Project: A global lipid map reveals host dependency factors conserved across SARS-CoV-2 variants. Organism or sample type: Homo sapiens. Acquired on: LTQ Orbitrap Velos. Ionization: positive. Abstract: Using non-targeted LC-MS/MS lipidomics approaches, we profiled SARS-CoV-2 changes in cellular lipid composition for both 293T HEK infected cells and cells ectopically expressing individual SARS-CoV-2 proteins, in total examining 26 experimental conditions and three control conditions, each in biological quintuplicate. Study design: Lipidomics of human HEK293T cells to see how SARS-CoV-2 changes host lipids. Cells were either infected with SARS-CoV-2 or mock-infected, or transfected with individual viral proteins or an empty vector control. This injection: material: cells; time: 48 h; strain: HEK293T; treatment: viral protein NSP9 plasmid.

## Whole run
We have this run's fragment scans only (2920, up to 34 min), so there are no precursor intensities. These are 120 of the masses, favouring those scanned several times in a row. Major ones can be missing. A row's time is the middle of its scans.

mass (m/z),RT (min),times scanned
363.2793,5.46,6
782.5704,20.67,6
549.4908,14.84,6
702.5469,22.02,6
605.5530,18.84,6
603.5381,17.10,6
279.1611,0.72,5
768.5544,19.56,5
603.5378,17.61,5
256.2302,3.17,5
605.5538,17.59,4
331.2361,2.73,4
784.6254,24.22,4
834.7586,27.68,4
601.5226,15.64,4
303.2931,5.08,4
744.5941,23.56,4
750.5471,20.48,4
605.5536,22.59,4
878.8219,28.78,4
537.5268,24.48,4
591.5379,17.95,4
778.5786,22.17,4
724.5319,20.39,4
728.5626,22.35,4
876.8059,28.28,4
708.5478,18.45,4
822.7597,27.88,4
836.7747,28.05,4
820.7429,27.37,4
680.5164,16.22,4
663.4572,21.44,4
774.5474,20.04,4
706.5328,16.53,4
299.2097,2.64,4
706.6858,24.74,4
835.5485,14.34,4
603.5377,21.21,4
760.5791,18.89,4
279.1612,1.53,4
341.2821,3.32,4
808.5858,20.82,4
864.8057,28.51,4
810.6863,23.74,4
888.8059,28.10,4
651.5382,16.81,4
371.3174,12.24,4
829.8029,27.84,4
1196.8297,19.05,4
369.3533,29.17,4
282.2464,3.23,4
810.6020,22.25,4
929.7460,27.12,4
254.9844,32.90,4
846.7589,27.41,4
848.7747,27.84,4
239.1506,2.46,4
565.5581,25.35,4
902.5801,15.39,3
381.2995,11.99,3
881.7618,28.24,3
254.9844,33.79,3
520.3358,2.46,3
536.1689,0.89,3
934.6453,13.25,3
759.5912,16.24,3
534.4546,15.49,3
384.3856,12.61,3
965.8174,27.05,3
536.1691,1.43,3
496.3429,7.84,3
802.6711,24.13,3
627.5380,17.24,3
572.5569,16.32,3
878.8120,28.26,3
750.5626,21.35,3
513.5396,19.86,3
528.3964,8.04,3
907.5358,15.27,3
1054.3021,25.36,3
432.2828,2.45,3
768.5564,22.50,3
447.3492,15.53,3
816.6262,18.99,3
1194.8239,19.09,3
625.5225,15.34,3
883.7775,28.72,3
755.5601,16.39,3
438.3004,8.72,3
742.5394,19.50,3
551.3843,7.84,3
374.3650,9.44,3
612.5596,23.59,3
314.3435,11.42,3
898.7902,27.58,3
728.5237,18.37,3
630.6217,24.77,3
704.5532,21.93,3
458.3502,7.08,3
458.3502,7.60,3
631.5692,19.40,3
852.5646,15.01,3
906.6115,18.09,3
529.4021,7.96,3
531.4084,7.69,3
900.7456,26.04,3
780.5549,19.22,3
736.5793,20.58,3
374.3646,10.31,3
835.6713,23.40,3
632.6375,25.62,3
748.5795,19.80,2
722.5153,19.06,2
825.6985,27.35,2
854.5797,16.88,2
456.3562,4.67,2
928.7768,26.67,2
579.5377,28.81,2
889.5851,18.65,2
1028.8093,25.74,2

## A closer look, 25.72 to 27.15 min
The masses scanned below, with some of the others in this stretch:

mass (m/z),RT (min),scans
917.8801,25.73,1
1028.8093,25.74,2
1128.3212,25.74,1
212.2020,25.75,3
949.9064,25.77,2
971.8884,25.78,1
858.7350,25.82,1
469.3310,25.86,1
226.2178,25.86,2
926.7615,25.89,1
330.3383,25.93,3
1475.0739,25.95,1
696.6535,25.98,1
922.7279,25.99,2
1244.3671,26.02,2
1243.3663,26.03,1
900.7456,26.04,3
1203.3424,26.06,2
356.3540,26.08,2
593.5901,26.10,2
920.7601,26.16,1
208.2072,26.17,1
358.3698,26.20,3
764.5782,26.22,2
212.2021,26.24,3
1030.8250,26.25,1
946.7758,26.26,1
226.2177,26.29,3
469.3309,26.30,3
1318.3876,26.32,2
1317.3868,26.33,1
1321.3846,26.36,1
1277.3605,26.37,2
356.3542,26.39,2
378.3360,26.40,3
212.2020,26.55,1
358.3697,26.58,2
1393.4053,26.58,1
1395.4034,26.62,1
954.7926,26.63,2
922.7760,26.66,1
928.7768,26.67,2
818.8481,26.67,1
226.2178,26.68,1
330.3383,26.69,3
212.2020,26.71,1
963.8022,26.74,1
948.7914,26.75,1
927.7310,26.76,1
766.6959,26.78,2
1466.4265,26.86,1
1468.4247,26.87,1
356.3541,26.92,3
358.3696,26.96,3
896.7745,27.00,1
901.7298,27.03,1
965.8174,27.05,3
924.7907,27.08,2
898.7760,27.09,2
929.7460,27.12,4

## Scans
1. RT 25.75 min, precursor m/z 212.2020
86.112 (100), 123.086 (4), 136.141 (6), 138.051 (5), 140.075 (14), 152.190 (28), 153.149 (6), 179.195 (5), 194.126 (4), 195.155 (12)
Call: Best ion formula, uncertain: C13H26NO+. Much of the strong signal is not assigned to this ion.

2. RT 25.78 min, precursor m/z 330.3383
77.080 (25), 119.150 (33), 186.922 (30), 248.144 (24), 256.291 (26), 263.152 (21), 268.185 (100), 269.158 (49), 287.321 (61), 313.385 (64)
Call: Best ion formula, uncertain: C20H44NO2+. Much of the strong signal is not assigned to this ion.

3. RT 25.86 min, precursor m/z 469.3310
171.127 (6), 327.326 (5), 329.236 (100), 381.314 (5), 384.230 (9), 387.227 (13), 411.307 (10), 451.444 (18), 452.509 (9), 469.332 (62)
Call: Best ion formula, uncertain: C26H41N6O2+. This scan alone may not settle the call. Estimated probability 0.72.
Peak formulas, by exact mass:
  469.332 = C26H41N6O2+ (precursor)
  329.236 = C19H29N4O+

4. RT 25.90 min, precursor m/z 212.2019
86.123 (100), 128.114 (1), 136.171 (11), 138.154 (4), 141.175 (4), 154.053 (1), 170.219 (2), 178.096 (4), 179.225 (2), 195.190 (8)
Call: Best ion formula, uncertain: C13H26NO+. Much of the strong signal is not assigned to this ion.

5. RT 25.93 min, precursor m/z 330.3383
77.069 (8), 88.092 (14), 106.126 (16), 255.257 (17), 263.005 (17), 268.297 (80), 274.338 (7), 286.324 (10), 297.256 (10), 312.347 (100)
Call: Best ion formula, uncertain: C20H44NO2+. Much of the strong signal is not assigned to this ion.

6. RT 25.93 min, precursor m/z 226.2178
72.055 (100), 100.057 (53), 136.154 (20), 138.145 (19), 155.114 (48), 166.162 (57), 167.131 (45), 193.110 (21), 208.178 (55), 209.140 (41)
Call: Best ion formula, uncertain: C14H28NO+. This scan alone may not settle the call. Much of the strong signal is not assigned to this ion.

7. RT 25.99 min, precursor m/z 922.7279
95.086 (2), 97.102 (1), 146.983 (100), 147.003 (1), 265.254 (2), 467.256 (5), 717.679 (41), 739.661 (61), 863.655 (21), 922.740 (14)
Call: Probably PC 44:1, C52H102NO8P, as [M+Na]+. Another ion of the same compound would help confirm this. Estimated probability 0.80.
Peak formulas, by exact mass:
  922.740 = C52H102NNaO8P+ (precursor)
  863.655 = C49H93NaO8P+ (C3H9N lost)
  739.661 = C47H88NaO4+
  467.256 = C23H41NaO6P+
  146.983 = C2H5NaO4P+

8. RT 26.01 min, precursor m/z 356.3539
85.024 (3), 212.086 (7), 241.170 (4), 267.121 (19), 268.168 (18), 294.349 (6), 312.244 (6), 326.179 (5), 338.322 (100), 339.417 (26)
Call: Best ion formula, uncertain: C22H46NO2+. Much of the strong signal is not assigned to this ion.

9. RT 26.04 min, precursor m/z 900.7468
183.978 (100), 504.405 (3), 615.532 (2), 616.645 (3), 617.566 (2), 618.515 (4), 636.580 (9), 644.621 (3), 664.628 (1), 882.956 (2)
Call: Appears at about the same time as scan 7, and the two masses fit one molecule, C52H102NO8P, as [M+Na]+ there and [M+H]+ here. The ion is then C52H103NO8P+.

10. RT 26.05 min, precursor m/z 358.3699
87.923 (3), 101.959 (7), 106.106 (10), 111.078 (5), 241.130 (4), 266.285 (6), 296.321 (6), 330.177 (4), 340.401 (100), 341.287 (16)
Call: Best ion formula, uncertain: C22H48NO2+.

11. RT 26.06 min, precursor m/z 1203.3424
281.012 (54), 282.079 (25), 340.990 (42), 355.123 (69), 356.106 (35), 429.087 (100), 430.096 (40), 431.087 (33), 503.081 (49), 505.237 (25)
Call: Reads as siloxane background ion. This scan alone may not settle the call. Estimated probability 0.93.

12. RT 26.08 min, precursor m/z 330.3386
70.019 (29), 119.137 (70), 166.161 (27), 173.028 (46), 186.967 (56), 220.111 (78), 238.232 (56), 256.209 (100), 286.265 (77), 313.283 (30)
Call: Best ion formula, uncertain: C20H44NO2+. Much of the strong signal is not assigned to this ion.

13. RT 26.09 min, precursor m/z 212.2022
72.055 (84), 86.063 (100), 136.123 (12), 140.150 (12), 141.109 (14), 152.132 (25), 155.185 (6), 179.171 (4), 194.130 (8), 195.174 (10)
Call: Best ion formula, uncertain: C13H26NO+. This scan alone may not settle the call. Much of the strong signal is not assigned to this ion.

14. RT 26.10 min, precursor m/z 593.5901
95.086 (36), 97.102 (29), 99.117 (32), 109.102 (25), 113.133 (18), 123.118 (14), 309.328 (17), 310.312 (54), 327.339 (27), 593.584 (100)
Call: Small ions: 123.118 C9H15+, 113.133 C8H17+, 109.102 C8H13+, 99.117 C7H15+, 97.102 C7H13+, 95.086 C7H11+.

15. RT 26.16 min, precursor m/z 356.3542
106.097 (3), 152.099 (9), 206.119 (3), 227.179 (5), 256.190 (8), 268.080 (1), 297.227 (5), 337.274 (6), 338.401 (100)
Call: Ion formula C22H46NO2+; adduct and structure open. Much of the strong signal is not assigned to this ion.

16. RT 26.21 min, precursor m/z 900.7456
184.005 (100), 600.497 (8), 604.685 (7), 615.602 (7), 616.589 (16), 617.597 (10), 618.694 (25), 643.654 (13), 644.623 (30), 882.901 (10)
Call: This mass peaks at the same time as that of scan 7, and together they fit one molecule, C52H102NO8P, as [M+Na]+ there and [M+H]+ here. So this ion is probably C52H103NO8P+.

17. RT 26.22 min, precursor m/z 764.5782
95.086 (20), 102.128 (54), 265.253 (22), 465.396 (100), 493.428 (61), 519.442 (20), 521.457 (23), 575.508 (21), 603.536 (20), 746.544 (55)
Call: Small ions: 102.128 C6H16N+, 95.086 C7H11+.

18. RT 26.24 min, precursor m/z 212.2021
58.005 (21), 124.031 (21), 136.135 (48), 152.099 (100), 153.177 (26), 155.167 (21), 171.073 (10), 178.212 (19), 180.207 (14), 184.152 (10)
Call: Best ion formula, uncertain: C13H26NO+. Much of the strong signal is not assigned to this ion.

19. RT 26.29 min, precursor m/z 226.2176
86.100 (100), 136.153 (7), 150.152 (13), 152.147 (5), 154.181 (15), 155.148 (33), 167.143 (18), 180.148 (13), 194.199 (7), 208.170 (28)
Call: Best ion formula, uncertain: C14H28NO+. Much of the strong signal is not assigned to this ion.

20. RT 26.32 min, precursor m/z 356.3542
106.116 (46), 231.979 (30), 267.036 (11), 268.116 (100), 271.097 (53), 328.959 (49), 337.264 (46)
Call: Ion formula C22H46NO2+; adduct and structure open. Much of the strong signal is not assigned to this ion.

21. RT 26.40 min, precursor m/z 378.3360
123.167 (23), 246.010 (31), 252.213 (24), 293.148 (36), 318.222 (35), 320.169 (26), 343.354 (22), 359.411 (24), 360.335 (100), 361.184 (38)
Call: Ion formula C22H45NNaO2+; adduct and structure open. Another ion of the same compound would help confirm this. Much of the strong signal is not assigned to this ion.

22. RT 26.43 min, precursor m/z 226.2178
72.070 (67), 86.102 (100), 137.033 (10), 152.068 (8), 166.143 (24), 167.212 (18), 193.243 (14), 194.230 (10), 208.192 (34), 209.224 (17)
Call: Best ion formula, uncertain: C14H28NO+. This scan alone may not settle the call. Much of the strong signal is not assigned to this ion.

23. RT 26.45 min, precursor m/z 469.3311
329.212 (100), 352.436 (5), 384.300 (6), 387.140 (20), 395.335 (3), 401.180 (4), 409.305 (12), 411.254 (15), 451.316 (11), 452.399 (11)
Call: Best ion formula, uncertain: C28H46NaO4+. Estimated probability 0.54.
Peak formulas, by exact mass:
  411.254 = C24H36NaO4+ (C4H10 lost)
  329.212 = C21H29O3+

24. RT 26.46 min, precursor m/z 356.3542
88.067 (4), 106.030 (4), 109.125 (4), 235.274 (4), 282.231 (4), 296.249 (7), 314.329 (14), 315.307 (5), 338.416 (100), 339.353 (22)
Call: Ion formula C22H46NO2+; adduct and structure open. Much of the strong signal is not assigned to this ion.

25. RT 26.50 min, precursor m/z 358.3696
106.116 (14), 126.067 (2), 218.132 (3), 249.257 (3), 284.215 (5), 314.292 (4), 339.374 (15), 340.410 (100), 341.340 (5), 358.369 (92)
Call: Best ion formula, uncertain: C22H48NO2+. This scan alone may not settle the call.

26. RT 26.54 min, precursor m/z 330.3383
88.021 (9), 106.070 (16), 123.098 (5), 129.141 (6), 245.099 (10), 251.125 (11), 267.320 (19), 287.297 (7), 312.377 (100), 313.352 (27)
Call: Ion formula C20H44NO2+; adduct and structure open. Much of the strong signal is not assigned to this ion.

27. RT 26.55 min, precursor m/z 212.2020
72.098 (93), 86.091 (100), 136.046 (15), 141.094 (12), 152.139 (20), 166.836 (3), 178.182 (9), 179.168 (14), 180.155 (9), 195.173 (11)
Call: Best ion formula, uncertain: C13H26NO+. Much of the strong signal is not assigned to this ion.

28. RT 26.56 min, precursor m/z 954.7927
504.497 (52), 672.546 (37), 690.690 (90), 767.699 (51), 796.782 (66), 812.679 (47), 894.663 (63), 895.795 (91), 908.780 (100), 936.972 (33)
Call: Best ion formula, uncertain: C56H109NO8P+. Another ion of the same compound would help confirm this.

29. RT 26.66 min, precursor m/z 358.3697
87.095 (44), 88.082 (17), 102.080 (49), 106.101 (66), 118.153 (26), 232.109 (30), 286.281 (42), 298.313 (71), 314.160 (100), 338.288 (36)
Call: Ion formula C22H48NO2+; adduct and structure open.

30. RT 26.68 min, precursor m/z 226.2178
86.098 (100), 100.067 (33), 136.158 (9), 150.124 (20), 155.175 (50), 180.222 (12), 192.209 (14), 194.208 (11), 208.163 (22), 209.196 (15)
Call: Ion formula C14H28NO+; adduct and structure open. This scan alone may not settle the call. Much of the strong signal is not assigned to this ion.

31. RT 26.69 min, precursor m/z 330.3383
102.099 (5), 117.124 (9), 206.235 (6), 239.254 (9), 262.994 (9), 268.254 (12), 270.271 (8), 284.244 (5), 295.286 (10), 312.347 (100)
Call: Best ion formula, uncertain: C20H44NO2+. Much of the strong signal is not assigned to this ion.

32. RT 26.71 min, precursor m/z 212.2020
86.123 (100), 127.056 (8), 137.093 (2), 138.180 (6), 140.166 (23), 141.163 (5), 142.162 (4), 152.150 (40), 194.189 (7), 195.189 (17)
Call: Best ion formula, uncertain: C13H26NO+. Much of the strong signal is not assigned to this ion.

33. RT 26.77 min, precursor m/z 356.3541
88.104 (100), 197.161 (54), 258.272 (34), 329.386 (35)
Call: Ion formula C22H46NO2+; adduct and structure open.

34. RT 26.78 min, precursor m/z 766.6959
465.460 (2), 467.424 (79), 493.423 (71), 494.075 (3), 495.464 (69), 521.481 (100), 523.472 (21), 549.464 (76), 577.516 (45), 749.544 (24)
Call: Best ion formula, uncertain: C47H92NO6+.

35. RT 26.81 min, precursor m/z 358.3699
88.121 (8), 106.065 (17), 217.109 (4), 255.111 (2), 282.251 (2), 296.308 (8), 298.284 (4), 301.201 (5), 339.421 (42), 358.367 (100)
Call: Best ion formula, uncertain: C22H48NO2+.

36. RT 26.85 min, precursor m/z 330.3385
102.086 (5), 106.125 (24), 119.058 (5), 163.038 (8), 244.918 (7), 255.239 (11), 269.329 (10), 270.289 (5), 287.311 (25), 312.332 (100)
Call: Best ion formula, uncertain: C20H44NO2+.

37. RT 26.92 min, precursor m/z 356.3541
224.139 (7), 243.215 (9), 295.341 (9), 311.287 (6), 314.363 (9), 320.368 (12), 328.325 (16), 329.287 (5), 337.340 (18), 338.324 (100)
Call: Ion formula C22H46NO2+; adduct and structure open.

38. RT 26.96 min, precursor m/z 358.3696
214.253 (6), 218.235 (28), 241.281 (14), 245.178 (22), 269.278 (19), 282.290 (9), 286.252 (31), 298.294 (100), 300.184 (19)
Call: Best ion formula, uncertain: C22H48NO2+.

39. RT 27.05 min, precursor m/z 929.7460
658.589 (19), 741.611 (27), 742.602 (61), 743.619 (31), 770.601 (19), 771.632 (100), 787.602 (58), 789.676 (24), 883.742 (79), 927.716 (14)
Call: Mass differences fit CH2O2 to 883.742.

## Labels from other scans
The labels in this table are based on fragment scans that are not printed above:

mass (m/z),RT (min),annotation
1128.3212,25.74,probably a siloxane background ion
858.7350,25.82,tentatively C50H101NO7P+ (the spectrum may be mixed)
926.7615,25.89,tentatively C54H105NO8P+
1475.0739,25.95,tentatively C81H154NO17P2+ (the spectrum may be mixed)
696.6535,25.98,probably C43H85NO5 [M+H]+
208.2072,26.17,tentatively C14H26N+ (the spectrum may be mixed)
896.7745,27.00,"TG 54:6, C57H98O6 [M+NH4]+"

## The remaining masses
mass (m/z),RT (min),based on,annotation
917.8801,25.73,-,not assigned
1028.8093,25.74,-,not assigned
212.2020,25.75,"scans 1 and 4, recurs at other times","tentatively C13H26NO+ (the spectrum may be mixed) (perhaps background, or a peak's tail)"
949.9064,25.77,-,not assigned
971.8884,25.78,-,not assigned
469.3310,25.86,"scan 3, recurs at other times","tentatively C26H41N6O2+ (perhaps background, or a peak's tail)"
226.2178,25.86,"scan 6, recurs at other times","tentatively C14H28NO+ (the spectrum may be mixed) (perhaps background, or a peak's tail)"
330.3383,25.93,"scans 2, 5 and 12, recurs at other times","tentatively C20H44NO2+ (the spectrum may be mixed) (perhaps background, or a peak's tail)"
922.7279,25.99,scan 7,"likely PC 44:1, C52H102NO8P [M+Na]+"
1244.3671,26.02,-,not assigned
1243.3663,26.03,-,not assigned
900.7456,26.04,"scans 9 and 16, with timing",probably [M+H]+ of the molecule that gives 922.7279 (likely PC 44:1)
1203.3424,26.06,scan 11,probably a siloxane background ion
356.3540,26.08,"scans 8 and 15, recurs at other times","tentatively C22H46NO2+ (the spectrum may be mixed) (perhaps background, or a peak's tail)"
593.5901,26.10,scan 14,not assigned
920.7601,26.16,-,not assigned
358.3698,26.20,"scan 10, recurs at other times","tentatively C22H48NO2+ (perhaps background, or a peak's tail)"
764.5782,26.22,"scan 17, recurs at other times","not assigned (perhaps background, or a peak's tail)"
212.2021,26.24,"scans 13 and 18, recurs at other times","tentatively C13H26NO+ (the spectrum may be mixed) (perhaps background, or a peak's tail)"
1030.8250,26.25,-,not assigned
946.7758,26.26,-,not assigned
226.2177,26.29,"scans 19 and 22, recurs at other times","tentatively C14H28NO+ (the spectrum may be mixed) (perhaps background, or a peak's tail)"
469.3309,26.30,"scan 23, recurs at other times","tentatively C28H46NaO4+ (perhaps background, or a peak's tail)"
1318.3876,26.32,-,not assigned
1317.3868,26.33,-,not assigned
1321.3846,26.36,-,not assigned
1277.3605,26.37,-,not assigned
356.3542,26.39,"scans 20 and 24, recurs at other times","probably C22H46NO2+ (the spectrum may be mixed) (perhaps background, or a peak's tail)"
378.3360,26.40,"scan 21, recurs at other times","probably C22H45NNaO2+ (the spectrum may be mixed) (perhaps background, or a peak's tail)"
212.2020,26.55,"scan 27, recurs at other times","tentatively C13H26NO+ (the spectrum may be mixed) (perhaps background, or a peak's tail)"
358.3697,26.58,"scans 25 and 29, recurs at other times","tentatively C22H48NO2+ (perhaps background, or a peak's tail)"
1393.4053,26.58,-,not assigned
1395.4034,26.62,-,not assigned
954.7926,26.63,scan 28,tentatively C56H109NO8P+
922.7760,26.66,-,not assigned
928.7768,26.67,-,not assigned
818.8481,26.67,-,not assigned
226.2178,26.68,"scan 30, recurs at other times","probably C14H28NO+ (the spectrum may be mixed) (perhaps background, or a peak's tail)"
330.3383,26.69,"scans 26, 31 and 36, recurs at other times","probably C20H44NO2+ (the spectrum may be mixed) (perhaps background, or a peak's tail)"
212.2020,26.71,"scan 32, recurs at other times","tentatively C13H26NO+ (the spectrum may be mixed) (perhaps background, or a peak's tail)"
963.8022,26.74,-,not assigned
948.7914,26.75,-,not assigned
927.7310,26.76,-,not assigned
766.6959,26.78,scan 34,tentatively C47H92NO6+
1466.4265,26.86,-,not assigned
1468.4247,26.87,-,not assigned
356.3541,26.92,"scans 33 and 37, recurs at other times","probably C22H46NO2+ (perhaps background, or a peak's tail)"
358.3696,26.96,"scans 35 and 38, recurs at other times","tentatively C22H48NO2+ (perhaps background, or a peak's tail)"
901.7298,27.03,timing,probably [M+Na]+ of the molecule that gives 896.7745 (TG 54:6)
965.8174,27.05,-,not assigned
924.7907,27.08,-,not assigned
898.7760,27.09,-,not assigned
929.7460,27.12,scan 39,not assigned

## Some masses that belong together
- At 25.99 min, 2 masses probably come from one molecule, likely PC 44:1 (C52H102NO8P): 922.7279 [M+Na]+ and 900.7456 [M+H]+.
- At 27.00 min, 2 masses probably come from one molecule, TG 54:6 (C57H98O6): 896.7745 [M+NH4]+ and 901.7298 [M+Na]+.